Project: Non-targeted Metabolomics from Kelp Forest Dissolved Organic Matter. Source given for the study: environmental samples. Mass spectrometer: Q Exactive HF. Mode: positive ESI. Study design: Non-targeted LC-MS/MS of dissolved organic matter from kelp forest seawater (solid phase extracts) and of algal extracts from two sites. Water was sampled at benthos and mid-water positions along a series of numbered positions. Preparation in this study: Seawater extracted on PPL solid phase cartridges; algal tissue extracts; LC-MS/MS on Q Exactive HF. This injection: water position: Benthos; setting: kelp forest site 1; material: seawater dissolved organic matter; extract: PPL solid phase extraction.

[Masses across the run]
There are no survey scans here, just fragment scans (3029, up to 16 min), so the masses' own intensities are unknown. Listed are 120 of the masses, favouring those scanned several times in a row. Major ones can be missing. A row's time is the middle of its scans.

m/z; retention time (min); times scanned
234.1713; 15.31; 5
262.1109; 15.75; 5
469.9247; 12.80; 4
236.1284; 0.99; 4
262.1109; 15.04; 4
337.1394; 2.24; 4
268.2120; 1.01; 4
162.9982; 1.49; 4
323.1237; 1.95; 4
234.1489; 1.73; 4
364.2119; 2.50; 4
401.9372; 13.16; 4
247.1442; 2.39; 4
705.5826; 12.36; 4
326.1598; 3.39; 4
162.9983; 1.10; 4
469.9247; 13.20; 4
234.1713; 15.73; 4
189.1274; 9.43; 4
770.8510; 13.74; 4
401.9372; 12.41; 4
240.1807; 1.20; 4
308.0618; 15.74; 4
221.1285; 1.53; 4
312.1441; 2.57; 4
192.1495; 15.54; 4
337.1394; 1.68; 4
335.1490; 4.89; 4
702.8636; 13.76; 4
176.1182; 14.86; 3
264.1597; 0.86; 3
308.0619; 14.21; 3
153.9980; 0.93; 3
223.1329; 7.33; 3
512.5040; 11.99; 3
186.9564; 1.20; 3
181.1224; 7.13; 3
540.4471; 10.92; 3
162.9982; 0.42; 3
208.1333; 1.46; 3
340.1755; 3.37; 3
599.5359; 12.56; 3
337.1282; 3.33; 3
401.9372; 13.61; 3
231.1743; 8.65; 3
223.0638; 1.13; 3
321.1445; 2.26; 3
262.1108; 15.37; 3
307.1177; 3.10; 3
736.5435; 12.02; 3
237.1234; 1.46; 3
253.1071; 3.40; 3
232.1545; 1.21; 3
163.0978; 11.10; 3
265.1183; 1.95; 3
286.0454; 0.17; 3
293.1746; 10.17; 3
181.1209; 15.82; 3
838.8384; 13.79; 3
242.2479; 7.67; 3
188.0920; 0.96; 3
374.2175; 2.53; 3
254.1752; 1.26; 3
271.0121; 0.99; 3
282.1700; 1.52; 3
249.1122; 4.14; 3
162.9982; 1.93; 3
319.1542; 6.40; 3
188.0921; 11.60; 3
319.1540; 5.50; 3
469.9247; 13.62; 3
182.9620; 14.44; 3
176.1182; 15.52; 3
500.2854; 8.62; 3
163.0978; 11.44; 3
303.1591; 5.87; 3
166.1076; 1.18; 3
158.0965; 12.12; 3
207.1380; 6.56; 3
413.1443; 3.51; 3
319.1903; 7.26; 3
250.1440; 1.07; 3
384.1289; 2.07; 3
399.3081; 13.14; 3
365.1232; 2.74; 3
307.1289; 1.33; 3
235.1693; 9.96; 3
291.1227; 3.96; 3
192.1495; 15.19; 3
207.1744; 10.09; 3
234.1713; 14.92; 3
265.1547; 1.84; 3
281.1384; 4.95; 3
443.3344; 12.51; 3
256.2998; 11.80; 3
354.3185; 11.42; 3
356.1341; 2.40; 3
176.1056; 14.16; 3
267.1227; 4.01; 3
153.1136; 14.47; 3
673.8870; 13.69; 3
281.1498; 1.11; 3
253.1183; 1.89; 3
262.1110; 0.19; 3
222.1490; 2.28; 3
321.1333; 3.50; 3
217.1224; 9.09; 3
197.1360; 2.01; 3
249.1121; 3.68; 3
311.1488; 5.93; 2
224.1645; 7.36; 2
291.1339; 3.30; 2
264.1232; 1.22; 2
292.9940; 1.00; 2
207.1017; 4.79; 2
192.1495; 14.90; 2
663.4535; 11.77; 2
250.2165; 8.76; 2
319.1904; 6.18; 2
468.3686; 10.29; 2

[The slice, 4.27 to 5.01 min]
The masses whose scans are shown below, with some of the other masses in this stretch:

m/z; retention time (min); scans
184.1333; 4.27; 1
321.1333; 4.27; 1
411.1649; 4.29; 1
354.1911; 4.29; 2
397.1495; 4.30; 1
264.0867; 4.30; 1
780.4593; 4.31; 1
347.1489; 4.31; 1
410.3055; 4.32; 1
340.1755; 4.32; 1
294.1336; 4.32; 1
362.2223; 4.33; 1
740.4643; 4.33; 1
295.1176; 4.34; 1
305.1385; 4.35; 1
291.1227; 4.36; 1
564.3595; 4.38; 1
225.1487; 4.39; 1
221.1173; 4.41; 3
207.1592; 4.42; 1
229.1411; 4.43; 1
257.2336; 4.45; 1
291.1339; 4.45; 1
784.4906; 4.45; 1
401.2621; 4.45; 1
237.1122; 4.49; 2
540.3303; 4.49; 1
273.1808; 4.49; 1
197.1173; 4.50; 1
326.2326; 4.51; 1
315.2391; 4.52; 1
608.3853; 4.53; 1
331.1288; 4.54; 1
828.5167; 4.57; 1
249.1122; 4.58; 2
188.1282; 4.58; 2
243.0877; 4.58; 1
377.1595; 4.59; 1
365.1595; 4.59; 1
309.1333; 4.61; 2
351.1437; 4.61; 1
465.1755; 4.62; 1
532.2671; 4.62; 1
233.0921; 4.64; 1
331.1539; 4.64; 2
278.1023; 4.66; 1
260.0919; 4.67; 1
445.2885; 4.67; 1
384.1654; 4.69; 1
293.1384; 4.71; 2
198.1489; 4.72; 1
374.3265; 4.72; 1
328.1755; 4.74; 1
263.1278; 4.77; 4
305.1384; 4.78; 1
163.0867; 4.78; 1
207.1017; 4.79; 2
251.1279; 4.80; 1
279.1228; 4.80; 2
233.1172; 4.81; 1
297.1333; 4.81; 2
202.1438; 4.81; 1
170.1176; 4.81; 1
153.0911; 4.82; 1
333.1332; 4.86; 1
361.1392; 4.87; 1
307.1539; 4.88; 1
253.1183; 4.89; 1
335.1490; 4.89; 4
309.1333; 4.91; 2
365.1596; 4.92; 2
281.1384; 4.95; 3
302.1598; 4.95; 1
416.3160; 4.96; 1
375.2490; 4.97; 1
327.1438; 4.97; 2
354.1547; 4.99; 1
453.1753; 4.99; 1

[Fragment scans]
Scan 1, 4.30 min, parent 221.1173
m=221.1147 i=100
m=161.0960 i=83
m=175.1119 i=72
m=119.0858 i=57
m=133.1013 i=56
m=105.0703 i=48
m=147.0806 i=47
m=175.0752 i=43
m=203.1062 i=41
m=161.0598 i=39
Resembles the [M+H-2H2O]+ spectrum of artemisinin (CC1CCC2C(C)C(=O)OC3OC4(C)CCC1C32OO4, m/z 247.1329); the precursor differs by -C2H2. That gives C13H17O3+. The formula is firmer than the structure.
Peak assignments: 105.0703 = C8H9+ | 119.0858 = C9H11+ | 133.1013 = C10H13+ | 147.0806 = C10H11O+ | 161.0960 = C11H13O+ | 175.1119 = C12H15O+ | 203.1062 = C13H15O2+

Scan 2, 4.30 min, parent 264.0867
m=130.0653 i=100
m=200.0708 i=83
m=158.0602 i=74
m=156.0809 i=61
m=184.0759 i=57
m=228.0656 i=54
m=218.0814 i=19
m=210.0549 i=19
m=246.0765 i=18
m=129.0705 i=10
Formula only (level 4): C13H13NO5, [M+H]+.
Peak assignments: 129.0705 = C10H9+ | 130.0653 = C9H8N+ | 156.0809 = C11H10N+ | 158.0602 = C10H8NO+ | 184.0759 = C12H10NO+ | 200.0708 = C12H10NO2+ | 210.0549 = C13H8NO2+ | 218.0814 = C12H12NO3+ | 228.0656 = C13H10NO3+ | 246.0765 = C13H12NO4+

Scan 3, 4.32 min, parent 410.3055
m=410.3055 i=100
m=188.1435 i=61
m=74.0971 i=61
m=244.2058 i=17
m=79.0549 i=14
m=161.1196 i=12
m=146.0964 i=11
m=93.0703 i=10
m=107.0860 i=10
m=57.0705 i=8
The ion is C27H40NO2+. Confidence 0.99.
Peak assignments: 57.0705 = C4H9+ | 74.0971 = C4H12N+ | 79.0549 = C6H7+ | 93.0703 = C7H9+ | 107.0860 = C8H11+ | 146.0964 = C10H12N+ | 161.1196 = C11H15N+• | 188.1435 = C13H18N+ | 244.2058 = C17H26N+ | 410.3055 = C27H40NO2+ (precursor)

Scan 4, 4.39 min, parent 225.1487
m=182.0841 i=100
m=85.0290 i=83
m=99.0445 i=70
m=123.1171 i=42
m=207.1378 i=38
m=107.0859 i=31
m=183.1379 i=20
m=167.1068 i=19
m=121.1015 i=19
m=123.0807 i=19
C13H21O3+; most likely C13H20O3 as [M+H]+. No structure assigned. Confidence 0.81.
Peak assignments: 85.0290 = C4H5O2+ | 99.0445 = C5H7O2+ | 107.0859 = C8H11+ | 121.1015 = C9H13+ | 123.0807 = C8H11O+ | 123.1171 = C9H15+ | 167.1068 = C10H15O2+ | 183.1379 = C11H19O2+ | 207.1378 = C13H19O2+

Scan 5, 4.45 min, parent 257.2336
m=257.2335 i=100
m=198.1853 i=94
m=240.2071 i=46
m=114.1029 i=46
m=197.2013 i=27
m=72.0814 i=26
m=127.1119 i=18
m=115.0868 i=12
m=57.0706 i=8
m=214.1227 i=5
Level 3: related to the [M+H]+ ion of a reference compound, CCCCCCCCC(=O)NCCCCN=C(N)N, with -CH2 (-14.0157 Da). Formula C13H28N4O, [M+H]+. Most simply one CH2 fewer (demethylated form or lower homolog), position undetermined.
Peak assignments: 57.0706 = C4H9+ | 72.0814 = C4H10N+ | 114.1029 = C5H12N3+ | 115.0868 = C5H11N2O+ | 127.1119 = C8H15O+ | 197.2013 = C12H25N2+ | 198.1853 = C12H24NO+ | 240.2071 = C13H26N3O+ | 257.2335 = C13H29N4O+ (precursor)

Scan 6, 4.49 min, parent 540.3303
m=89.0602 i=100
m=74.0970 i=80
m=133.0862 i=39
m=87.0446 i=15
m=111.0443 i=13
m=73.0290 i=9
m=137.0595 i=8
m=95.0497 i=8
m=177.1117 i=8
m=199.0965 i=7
Fragments with one fitting formula: 133.0862 C6H13O3+, 111.0443 C6H7O2+, 95.0497 C6H7O+, 89.0602 C4H9O2+, 87.0446 C4H7O2+, 74.0970 C4H12N+, 73.0290 C3H5O2+. No formula scored well. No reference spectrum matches.

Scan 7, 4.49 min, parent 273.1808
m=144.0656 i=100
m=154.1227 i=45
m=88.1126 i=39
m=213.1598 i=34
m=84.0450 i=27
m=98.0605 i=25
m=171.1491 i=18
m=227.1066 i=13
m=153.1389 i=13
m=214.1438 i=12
C13H25N2O4+; most likely C13H24N2O4 as [M+H]+. No structure assigned. Confidence 0.93. Likely class: Carboxylic acids and derivatives.
Peak assignments: 84.0450 = C4H6NO+ | 88.1126 = C5H14N+ | 98.0605 = C5H8NO+ | 144.0656 = C6H10NO3+ | 153.1389 = C9H17N2+ | 154.1227 = C9H16NO+ | 171.1491 = C9H19N2O+ | 213.1598 = C11H21N2O2+ | 214.1438 = C11H20NO3+

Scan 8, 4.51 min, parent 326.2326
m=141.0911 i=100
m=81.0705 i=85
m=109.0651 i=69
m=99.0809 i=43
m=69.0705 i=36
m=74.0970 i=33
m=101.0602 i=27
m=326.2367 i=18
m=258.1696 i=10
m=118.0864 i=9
The ion is C18H32NO4+. Confidence 0.99.
Peak assignments: 69.0705 = C5H9+ | 74.0970 = C4H12N+ | 81.0705 = C6H9+ | 99.0809 = C6H11O+ | 101.0602 = C5H9O2+ | 109.0651 = C7H9O+ | 118.0864 = C5H12NO2+ | 141.0911 = C8H13O2+ | 326.2367 = C18H32NO4+ (precursor)

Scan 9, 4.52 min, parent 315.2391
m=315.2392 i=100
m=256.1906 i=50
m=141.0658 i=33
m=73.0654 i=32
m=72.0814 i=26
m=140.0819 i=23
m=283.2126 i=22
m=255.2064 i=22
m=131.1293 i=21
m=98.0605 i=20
Best ion formula, uncertain: C15H31N4O3+. Confidence 0.67.
Peak assignments: 72.0814 = C4H10N+ | 73.0654 = C4H9O+ | 98.0605 = C5H8NO+ | 131.1293 = C5H15N4+ | 140.0819 = C6H10N3O+ | 141.0658 = C6H9N2O2+ | 255.2064 = C14H27N2O2+ | 256.1906 = C14H26NO3+ | 283.2126 = C14H27N4O2+ | 315.2392 = C15H31N4O3+ (precursor)

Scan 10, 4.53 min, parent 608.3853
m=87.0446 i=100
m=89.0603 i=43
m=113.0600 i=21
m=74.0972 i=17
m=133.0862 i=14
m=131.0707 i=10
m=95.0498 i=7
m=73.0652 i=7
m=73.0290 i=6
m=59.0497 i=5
Likely HO-PEG13-OH, OCCOCCOCCOCCOCCOCCOCCOCCOCCOCCOCCOCCOCCO (C26H54O14, [M+NH4]+). Confidence 0.76. Likely class: Organooxygen compounds.
Peak assignments: 59.0497 = C3H7O+ | 73.0290 = C3H5O2+ | 73.0652 = C4H9O+ | 87.0446 = C4H7O2+ | 89.0603 = C4H9O2+ | 95.0498 = C6H7O+ | 113.0600 = C6H9O2+ | 131.0707 = C6H11O3+ | 133.0862 = C6H13O3+
Candidates for C26H54O14 [M+NH4]+, with the chance of each: HO-PEG13-OH, OCCOCCOCCOCCOCCOCCOCCOCCOCCOCCOCCOCCOCCO 76% | not listed 24%

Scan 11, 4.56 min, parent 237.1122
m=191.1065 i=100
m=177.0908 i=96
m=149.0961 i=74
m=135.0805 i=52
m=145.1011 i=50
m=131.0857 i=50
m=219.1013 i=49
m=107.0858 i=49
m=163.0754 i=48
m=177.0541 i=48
Precursor loses H2O to 219.1013, CH2O2 to 191.1065, C2H4O2 to 177.0908. Fragments with one fitting formula: 149.0961 C10H13O+, 145.1011 C11H13+, 135.0805 C9H11O+, 131.0857 C10H11+, 107.0858 C8H11+. No formula scored well. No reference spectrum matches.

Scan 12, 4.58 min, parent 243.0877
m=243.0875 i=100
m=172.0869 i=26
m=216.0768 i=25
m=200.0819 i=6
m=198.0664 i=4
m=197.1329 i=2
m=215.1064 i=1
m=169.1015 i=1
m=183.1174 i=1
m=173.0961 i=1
[M+H]+ of C12H10N4O2; best candidate, uncertain: lumichrome, Cc1cc2nc3[nH]c(=O)[nH]c(=O)c3nc2cc1C. Confidence 0.67. Likely class: Pteridines and derivatives.
Peak assignments: 172.0869 = C10H10N3+ | 198.0664 = C11H8N3O+ | 200.0819 = C11H10N3O+ | 216.0768 = C11H10N3O2+ | 243.0875 = C12H11N4O2+ (precursor)
Candidates for C12H10N4O2 [M+H]+, with the chance of each: lumichrome, Cc1cc2nc3[nH]c(=O)[nH]c(=O)c3nc2cc1C 67% | 8,9-dimethyl-1H-pyrimido[5,4-c]cinnoline-2,4-dione, Cc1cc2nnc3c(=O)[nH]c(=O)[nH]c3c2cc1C 7% | not listed 26%

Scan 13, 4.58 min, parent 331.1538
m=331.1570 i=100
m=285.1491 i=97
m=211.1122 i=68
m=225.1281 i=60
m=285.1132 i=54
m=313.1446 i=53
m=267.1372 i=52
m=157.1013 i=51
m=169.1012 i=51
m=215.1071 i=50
The ion is C19H23O5+. Confidence 1.00.
Peak assignments: 157.1013 = C12H13+ | 169.1012 = C13H13+ | 211.1122 = C15H15O+ | 215.1071 = C14H15O2+ | 225.1281 = C16H17O+ | 285.1132 = C17H17O4+ | 285.1491 = C18H21O3+ | 313.1446 = C19H21O4+ | 331.1570 = C19H23O5+ (precursor)

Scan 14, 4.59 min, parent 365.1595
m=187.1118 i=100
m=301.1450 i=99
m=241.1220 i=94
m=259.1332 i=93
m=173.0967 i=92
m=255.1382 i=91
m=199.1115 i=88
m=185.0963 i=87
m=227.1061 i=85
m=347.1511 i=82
C19H25O7+; most likely C19H24O7 as [M+H]+. No structure assigned. Confidence 0.94.
Peak assignments: 173.0967 = C12H13O+ | 185.0963 = C13H13O+ | 187.1118 = C13H15O+ | 199.1115 = C14H15O+ | 241.1220 = C16H17O2+ | 255.1382 = C17H19O2+ | 259.1332 = C16H19O3+ | 301.1450 = C18H21O4+

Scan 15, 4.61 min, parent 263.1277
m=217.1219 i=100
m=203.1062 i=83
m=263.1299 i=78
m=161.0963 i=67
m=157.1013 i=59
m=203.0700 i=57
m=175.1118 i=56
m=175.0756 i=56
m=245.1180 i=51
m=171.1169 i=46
The ion is C15H19O4+. Confidence 1.00.
Peak assignments: 157.1013 = C12H13+ | 161.0963 = C11H13O+ | 171.1169 = C13H15+ | 175.0756 = C11H11O2+ | 175.1118 = C12H15O+ | 203.0700 = C12H11O3+ | 203.1062 = C13H15O2+ | 217.1219 = C14H17O2+ | 245.1180 = C15H17O3+ | 263.1299 = C15H19O4+ (precursor)

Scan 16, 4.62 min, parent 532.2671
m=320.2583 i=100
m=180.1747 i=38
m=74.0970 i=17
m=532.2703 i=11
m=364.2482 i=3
Tentative formulas, best first: C25H43NO9P+ 0.78; C30H39NNaO6+ 0.10. The first would be C25H42NO9P as [M+H]+. If C25H43NO9P+: fragment formulas: 320.2583 C20H34NO2+, 180.1747 C12H22N+, 74.0970 C4H12N+. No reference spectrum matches.

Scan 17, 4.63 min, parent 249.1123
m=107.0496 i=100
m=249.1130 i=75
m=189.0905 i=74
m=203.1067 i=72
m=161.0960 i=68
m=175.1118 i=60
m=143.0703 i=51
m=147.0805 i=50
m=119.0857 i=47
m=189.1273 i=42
The ion is C14H17O4+. Confidence 1.00.
Peak assignments: 107.0496 = C7H7O+ | 119.0857 = C9H11+ | 143.0703 = C7H11O3+ | 147.0805 = C10H11O+ | 161.0960 = C11H13O+ | 175.1118 = C12H15O+ | 189.0905 = C12H13O2+ | 203.1067 = C13H15O2+ | 249.1130 = C14H17O4+ (precursor)

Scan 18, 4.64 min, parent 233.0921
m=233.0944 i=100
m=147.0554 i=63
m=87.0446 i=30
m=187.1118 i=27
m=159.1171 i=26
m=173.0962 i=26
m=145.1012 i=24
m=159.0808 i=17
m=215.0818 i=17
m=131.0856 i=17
Precursor loses H2O to 215.0818. Fragments with one fitting formula: 147.0554 C8H7N2O+, 145.1012 C11H13+, 131.0856 C10H11+, 87.0446 C4H7O2+. No formula scored well. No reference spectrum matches.

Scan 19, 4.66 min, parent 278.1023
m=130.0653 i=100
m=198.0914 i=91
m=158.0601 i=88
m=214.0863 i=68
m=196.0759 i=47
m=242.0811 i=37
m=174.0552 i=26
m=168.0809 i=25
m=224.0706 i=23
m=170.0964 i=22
C14H16NO5+; most likely C14H15NO5 as [M+H]+. No structure assigned. Confidence 0.94.
Peak assignments: 130.0653 = C9H8N+ | 158.0601 = C10H8NO+ | 168.0809 = C12H10N+ | 170.0964 = C12H12N+ | 174.0552 = C10H8NO2+ | 196.0759 = C13H10NO+ | 198.0914 = C13H12NO+ | 214.0863 = C13H12NO2+ | 224.0706 = C14H10NO2+ | 242.0811 = C14H12NO3+

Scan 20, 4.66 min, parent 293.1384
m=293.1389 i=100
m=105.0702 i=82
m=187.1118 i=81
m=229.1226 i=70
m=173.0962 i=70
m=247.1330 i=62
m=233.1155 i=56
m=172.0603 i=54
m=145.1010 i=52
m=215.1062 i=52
The ion is C16H21O5+. Confidence 1.00.
Peak assignments: 105.0702 = C8H9+ | 145.1010 = C11H13+ | 173.0962 = C12H13O+ | 187.1118 = C13H15O+ | 215.1062 = C14H15O2+ | 229.1226 = C15H17O2+ | 247.1330 = C15H19O3+ | 293.1389 = C16H21O5+ (precursor)

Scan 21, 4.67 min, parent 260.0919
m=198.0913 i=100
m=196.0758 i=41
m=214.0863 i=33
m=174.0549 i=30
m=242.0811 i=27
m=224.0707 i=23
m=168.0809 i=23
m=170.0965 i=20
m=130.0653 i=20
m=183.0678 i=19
Elutes with scan 19, and together they fit one molecule, C14H15NO5, as [M+H]+ there and [M+H-H2O]+ here. So this ion is probably C14H14NO4+.
Peak assignments: 130.0653 = C9H8N+ | 168.0809 = C12H10N+ | 170.0965 = C12H12N+ | 174.0549 = C10H8NO2+ | 183.0678 = C12H9NO+• | 196.0758 = C13H10NO+ | 198.0913 = C13H12NO+ | 214.0863 = C13H12NO2+ | 224.0707 = C14H10NO2+ | 242.0811 = C14H12NO3+

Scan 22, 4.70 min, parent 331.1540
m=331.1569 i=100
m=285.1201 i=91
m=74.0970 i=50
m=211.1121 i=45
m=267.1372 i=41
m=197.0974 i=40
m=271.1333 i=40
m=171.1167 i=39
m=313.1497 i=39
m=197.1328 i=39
C19H23O5+; most likely C19H22O5 as [M+H]+. No structure assigned. Confidence 0.82.
Peak assignments: 171.1167 = C13H15+ | 197.0974 = C14H13O+ | 197.1328 = C15H17+ | 211.1121 = C15H15O+ | 271.1333 = C17H19O3+ | 331.1569 = C19H23O5+ (precursor)

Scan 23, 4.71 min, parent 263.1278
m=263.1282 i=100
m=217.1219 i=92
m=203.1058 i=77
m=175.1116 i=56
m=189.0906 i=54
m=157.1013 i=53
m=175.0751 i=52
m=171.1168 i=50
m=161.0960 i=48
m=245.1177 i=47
The ion is C15H19O4+. Confidence 1.00.
Peak assignments: 157.1013 = C12H13+ | 161.0960 = C11H13O+ | 171.1168 = C13H15+ | 175.0751 = C11H11O2+ | 175.1116 = C12H15O+ | 189.0906 = C12H13O2+ | 217.1219 = C14H17O2+ | 245.1177 = C15H17O3+ | 263.1282 = C15H19O4+ (precursor)

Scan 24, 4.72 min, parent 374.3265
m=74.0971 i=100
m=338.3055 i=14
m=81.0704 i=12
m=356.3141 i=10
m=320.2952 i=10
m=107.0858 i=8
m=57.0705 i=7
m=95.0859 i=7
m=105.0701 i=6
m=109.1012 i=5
The ion is C21H44NO4+. Confidence 0.98.
Peak assignments: 57.0705 = C4H9+ | 74.0971 = C4H12N+ | 81.0704 = C6H9+ | 95.0859 = C7H11+ | 105.0701 = C8H9+ | 107.0858 = C8H11+ | 109.1012 = C8H13+ | 320.2952 = C21H38NO+ | 338.3055 = C21H40NO2+

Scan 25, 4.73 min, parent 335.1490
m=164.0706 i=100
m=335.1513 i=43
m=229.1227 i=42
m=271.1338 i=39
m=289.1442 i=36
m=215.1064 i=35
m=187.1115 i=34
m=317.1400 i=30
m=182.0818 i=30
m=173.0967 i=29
C18H23O6+; most likely C18H22O6 as [M+H]+. No structure assigned. Confidence 0.77.
Peak assignments: 173.0967 = C12H13O+ | 187.1115 = C13H15O+ | 215.1064 = C14H15O2+ | 229.1227 = C15H17O2+ | 271.1338 = C17H19O3+ | 289.1442 = C17H21O4+ | 317.1400 = C18H21O5+ | 335.1513 = C18H23O6+ (precursor)

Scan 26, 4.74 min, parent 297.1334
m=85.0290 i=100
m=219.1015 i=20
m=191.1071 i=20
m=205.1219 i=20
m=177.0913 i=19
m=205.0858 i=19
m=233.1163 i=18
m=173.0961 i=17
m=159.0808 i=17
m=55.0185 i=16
C15H21O6+; most likely C15H20O6 as [M+H]+. No structure assigned. Confidence 0.88.
Peak assignments: 55.0185 = C3H3O+ | 85.0290 = C4H5O2+ | 159.0808 = C11H11O+ | 173.0961 = C12H13O+ | 177.0913 = C11H13O2+ | 191.1071 = C12H15O2+ | 205.0858 = C12H13O3+ | 205.1219 = C13H17O2+ | 219.1015 = C13H15O3+

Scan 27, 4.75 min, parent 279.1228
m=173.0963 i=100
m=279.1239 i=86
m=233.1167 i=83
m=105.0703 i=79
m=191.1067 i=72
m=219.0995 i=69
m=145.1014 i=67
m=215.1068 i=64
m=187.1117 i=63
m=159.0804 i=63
C15H19O5+; most likely C15H18O5 as [M+H]+. No structure assigned. Confidence 0.93.
Peak assignments: 105.0703 = C8H9+ | 145.1014 = C11H13+ | 159.0804 = C11H11O+ | 173.0963 = C12H13O+ | 187.1117 = C13H15O+ | 191.1067 = C12H15O2+ | 215.1068 = C14H15O2+ | 279.1239 = C15H19O5+ (precursor)

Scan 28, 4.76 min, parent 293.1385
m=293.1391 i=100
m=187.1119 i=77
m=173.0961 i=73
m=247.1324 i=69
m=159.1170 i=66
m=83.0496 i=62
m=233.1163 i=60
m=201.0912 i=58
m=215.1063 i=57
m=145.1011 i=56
The ion is C16H21O5+. Confidence 1.00.
Peak assignments: 83.0496 = C5H7O+ | 145.1011 = C11H13+ | 159.1170 = C12H15+ | 173.0961 = C12H13O+ | 187.1119 = C13H15O+ | 201.0912 = C13H13O2+ | 215.1063 = C14H15O2+ | 293.1391 = C16H21O5+ (precursor)

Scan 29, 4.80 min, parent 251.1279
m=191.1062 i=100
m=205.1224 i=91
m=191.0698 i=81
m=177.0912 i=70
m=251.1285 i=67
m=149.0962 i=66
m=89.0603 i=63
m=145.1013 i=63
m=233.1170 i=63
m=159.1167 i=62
C14H19O4+; most likely C14H18O4 as [M+H]+. No structure assigned. Confidence 0.86.
Peak assignments: 145.1013 = C11H13+ | 149.0962 = C10H13O+ | 159.1167 = C12H15+ | 177.0912 = C11H13O2+ | 191.0698 = C11H11O3+ | 191.1062 = C12H15O2+ | 205.1224 = C13H17O2+ | 233.1170 = C14H17O3+ | 251.1285 = C14H19O4+ (precursor)

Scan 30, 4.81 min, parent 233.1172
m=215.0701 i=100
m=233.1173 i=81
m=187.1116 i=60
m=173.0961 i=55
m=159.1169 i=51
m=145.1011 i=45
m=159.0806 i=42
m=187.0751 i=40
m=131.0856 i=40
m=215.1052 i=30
The ion is C14H17O3+. Confidence 1.00.
Peak assignments: 131.0856 = C10H11+ | 145.1011 = C11H13+ | 159.0806 = C11H11O+ | 159.1169 = C12H15+ | 173.0961 = C12H13O+ | 187.0751 = C12H11O2+ | 187.1116 = C13H15O+ | 233.1173 = C14H17O3+ (precursor)

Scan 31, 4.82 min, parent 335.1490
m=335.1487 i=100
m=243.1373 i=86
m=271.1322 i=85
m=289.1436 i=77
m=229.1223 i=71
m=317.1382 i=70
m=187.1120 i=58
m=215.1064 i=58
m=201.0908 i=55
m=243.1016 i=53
C18H23O6+; most likely C18H22O6 as [M+H]+. No structure assigned. Confidence 0.86.
Peak assignments: 187.1120 = C13H15O+ | 201.0908 = C13H13O2+ | 215.1064 = C14H15O2+ | 229.1223 = C15H17O2+ | 243.1016 = C15H15O3+ | 289.1436 = C17H21O4+ | 317.1382 = C18H21O5+ | 335.1487 = C18H23O6+ (precursor)

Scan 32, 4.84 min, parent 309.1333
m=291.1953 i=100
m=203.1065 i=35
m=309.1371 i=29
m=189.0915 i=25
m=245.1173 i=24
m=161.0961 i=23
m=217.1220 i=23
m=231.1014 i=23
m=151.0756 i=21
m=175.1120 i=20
C16H21O6+; most likely C16H20O6 as [M+H]+. No structure assigned. Confidence 0.87.
Peak assignments: 151.0756 = C9H11O2+ | 161.0961 = C11H13O+ | 175.1120 = C12H15O+ | 189.0915 = C12H13O2+ | 203.1065 = C13H15O2+ | 217.1220 = C14H17O2+ | 231.1014 = C14H15O3+ | 245.1173 = C15H17O3+ | 309.1371 = C16H21O6+ (precursor)

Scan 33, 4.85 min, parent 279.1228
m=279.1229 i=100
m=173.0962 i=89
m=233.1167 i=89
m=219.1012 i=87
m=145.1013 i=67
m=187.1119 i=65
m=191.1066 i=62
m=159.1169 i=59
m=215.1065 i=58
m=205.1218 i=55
The ion is C15H19O5+. Confidence 1.00.
Peak assignments: 145.1013 = C11H13+ | 159.1169 = C12H15+ | 173.0962 = C12H13O+ | 187.1119 = C13H15O+ | 191.1066 = C12H15O2+ | 205.1218 = C13H17O2+ | 215.1065 = C14H15O2+ | 219.1012 = C13H15O3+ | 279.1229 = C15H19O5+ (precursor)

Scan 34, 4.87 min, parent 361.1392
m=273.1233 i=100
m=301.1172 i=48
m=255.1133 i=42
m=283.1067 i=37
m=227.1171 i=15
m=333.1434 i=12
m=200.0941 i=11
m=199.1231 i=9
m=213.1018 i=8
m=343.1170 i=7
C18H21N2O6+; most likely C18H20N2O6 as [M+H]+. No structure assigned. Confidence 0.92.
Peak assignments: 199.1231 = C13H15N2+ | 200.0941 = C12H12N2O+• | 213.1018 = C13H13N2O+ | 255.1133 = C15H15N2O2+ | 273.1233 = C15H17N2O3+
Candidates for C18H20N2O6 [M+H]+, with the chance of each: CC1=C(CCC(=O)O)C(=Cc2[nH]c(C=O)c(C)c2CCC(=O)O)NC1=O (in silico) 9% | Cc1c(-c2[nH]c(C=O)c(CCC(=O)O)c2C)[nH]c(C=O)c1CCC(=O)O (in silico) 3% | Cc1c(C=O)[nH]c(-c2[nH]c(C=O)c(C)c2CCC(=O)O)c1CCC(=O)O (in silico) 3% | not listed 85%

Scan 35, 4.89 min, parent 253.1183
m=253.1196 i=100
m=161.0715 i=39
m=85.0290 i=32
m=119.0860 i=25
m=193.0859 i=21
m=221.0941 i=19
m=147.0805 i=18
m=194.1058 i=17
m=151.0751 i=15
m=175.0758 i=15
C12H17N2O4+; most likely C12H16N2O4 as [M+H]+. No structure assigned. Confidence 0.77.
Peak assignments: 85.0290 = C4H5O2+ | 119.0860 = C9H11+ | 147.0805 = C10H11O+ | 151.0751 = C9H11O2+ | 161.0715 = C9H9N2O+ | 175.0758 = C11H11O2+ | 193.0859 = C11H13O3+ | 194.1058 = C10H14N2O2+• | 253.1196 = C12H17N2O4+ (precursor)

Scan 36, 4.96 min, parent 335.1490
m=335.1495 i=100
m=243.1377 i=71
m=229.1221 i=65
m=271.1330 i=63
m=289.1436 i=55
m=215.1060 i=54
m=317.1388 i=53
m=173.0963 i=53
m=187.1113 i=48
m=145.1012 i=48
C18H23O6+; most likely C18H22O6 as [M+H]+. No structure assigned. Confidence 0.83.
Peak assignments: 145.1012 = C11H13+ | 173.0963 = C12H13O+ | 187.1113 = C13H15O+ | 229.1221 = C15H17O2+ | 243.1377 = C16H19O2+ | 271.1330 = C17H19O3+ | 289.1436 = C17H21O4+ | 317.1388 = C18H21O5+ | 335.1495 = C18H23O6+ (precursor)

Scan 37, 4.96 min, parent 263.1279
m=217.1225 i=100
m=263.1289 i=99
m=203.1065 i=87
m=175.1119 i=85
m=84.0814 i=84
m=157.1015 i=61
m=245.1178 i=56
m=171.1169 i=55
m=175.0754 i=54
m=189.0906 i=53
Precursor loses H2O to 245.1178, CH2O2 to 217.1225, C2H4O2 to 203.1065. Fragments with one fitting formula: 171.1169 C13H15+, 157.1015 C12H13+, 84.0814 C5H10N+. No formula scored well. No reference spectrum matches.

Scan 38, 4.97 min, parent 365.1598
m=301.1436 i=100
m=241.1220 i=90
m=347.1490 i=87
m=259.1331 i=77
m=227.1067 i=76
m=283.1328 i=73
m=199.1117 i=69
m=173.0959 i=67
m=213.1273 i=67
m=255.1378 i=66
C19H25O7+; most likely C19H24O7 as [M+H]+. No structure assigned. Confidence 0.83.
Peak assignments: 173.0959 = C12H13O+ | 199.1117 = C14H15O+ | 213.1273 = C15H17O+ | 227.1067 = C15H15O2+ | 241.1220 = C16H17O2+ | 255.1378 = C17H19O2+ | 259.1331 = C16H19O3+ | 283.1328 = C18H19O3+ | 301.1436 = C18H21O4+ | 347.1490 = C19H23O6+

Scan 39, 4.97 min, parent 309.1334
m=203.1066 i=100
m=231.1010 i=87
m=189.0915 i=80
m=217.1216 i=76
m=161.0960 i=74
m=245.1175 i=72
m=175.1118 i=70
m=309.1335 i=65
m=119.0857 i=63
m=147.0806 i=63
The ion is C16H21O6+. Confidence 1.00.
Peak assignments: 119.0857 = C9H11+ | 147.0806 = C10H11O+ | 161.0960 = C11H13O+ | 175.1118 = C12H15O+ | 189.0915 = C12H13O2+ | 203.1066 = C13H15O2+ | 245.1175 = C15H17O3+ | 309.1335 = C16H21O6+ (precursor)

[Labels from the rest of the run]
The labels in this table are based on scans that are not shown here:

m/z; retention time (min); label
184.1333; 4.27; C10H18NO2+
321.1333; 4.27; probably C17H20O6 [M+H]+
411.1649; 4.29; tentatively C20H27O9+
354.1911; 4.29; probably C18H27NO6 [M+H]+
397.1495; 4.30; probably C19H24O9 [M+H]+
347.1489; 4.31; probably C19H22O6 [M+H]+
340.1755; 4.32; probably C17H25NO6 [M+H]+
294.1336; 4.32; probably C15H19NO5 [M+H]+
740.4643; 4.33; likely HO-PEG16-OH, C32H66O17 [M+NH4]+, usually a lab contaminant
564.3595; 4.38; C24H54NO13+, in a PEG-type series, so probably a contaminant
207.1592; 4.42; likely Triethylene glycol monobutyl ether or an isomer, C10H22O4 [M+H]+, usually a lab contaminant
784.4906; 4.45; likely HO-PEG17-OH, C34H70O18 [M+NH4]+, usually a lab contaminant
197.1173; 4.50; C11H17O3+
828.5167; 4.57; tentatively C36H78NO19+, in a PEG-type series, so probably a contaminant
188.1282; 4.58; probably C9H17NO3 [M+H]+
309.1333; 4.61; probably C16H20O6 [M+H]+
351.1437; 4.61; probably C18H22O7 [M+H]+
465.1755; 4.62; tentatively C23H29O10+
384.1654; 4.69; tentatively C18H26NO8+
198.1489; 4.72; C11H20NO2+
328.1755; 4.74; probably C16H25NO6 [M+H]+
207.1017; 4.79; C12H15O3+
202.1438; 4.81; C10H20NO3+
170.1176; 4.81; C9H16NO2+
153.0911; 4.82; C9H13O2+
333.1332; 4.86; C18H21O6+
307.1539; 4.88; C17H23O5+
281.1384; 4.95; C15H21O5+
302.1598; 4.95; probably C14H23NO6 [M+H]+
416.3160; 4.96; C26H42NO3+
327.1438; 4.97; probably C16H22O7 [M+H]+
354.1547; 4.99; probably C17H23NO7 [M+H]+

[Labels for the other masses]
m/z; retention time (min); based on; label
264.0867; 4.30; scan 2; probably C13H13NO5 [M+H]+
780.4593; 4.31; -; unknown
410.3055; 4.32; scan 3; C27H40NO2+
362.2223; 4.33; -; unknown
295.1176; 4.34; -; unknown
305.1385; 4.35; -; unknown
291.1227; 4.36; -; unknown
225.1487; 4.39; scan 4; probably C13H20O3 [M+H]+
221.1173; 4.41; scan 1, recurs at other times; C13H17O3+ (perhaps background, or a peak's tail)
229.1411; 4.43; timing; probably [M+Na]+ of the molecule that gives 207.1592 (likely Triethylene glycol monobutyl ether or an isomer), usually a lab contaminant
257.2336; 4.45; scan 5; probably C13H28N4O [M+H]+
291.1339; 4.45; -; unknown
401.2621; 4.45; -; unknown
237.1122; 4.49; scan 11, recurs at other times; unknown (perhaps background, or a peak's tail)
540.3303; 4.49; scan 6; unknown
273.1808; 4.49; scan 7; probably C13H24N2O4 [M+H]+
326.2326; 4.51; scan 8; C18H32NO4+
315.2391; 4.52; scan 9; tentatively C15H31N4O3+
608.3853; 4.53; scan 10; likely HO-PEG13-OH, C26H54O14 [M+NH4]+, usually a lab contaminant
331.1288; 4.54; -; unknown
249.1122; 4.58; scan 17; C14H17O4+
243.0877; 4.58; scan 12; tentatively lumichrome, C12H10N4O2 [M+H]+
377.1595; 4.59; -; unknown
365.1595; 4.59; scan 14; probably C19H24O7 [M+H]+
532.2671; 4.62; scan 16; unknown
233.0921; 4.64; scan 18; unknown
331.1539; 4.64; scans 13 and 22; probably C19H22O5 [M+H]+
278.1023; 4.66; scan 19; probably C14H15NO5 [M+H]+
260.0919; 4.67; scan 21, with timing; probably [M+H-H2O]+ of the molecule that gives 278.1023 (C14H15NO5)
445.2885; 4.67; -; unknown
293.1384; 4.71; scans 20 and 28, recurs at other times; C16H21O5+ (perhaps background, or a peak's tail)
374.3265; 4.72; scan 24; C21H44NO4+
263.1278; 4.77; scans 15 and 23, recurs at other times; C15H19O4+ (perhaps background, or a peak's tail)
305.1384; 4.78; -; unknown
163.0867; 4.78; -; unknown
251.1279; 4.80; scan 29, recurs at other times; probably C14H18O4 [M+H]+ (perhaps background, or a peak's tail)
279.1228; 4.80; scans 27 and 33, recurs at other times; probably C15H18O5 [M+H]+ (perhaps background, or a peak's tail)
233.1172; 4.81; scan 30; C14H17O3+
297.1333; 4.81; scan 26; probably C15H20O6 [M+H]+
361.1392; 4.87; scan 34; probably C18H20N2O6 [M+H]+
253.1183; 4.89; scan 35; probably C12H16N2O4 [M+H]+
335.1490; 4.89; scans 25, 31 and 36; probably C18H22O6 [M+H]+
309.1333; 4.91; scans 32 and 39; probably C16H20O6 [M+H]+
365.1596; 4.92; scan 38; probably C19H24O7 [M+H]+
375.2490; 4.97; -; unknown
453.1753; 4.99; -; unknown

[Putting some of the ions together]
- At 4.42 min, 2 masses probably come from one molecule, likely Triethylene glycol monobutyl ether or an isomer (C10H22O4), usually a lab contaminant: 207.1592 [M+H]+ and 229.1411 [M+Na]+.
- At 4.66 min, 2 masses probably come from one molecule, C14H15NO5: 278.1023 [M+H]+ and 260.0919 [M+H-H2O]+.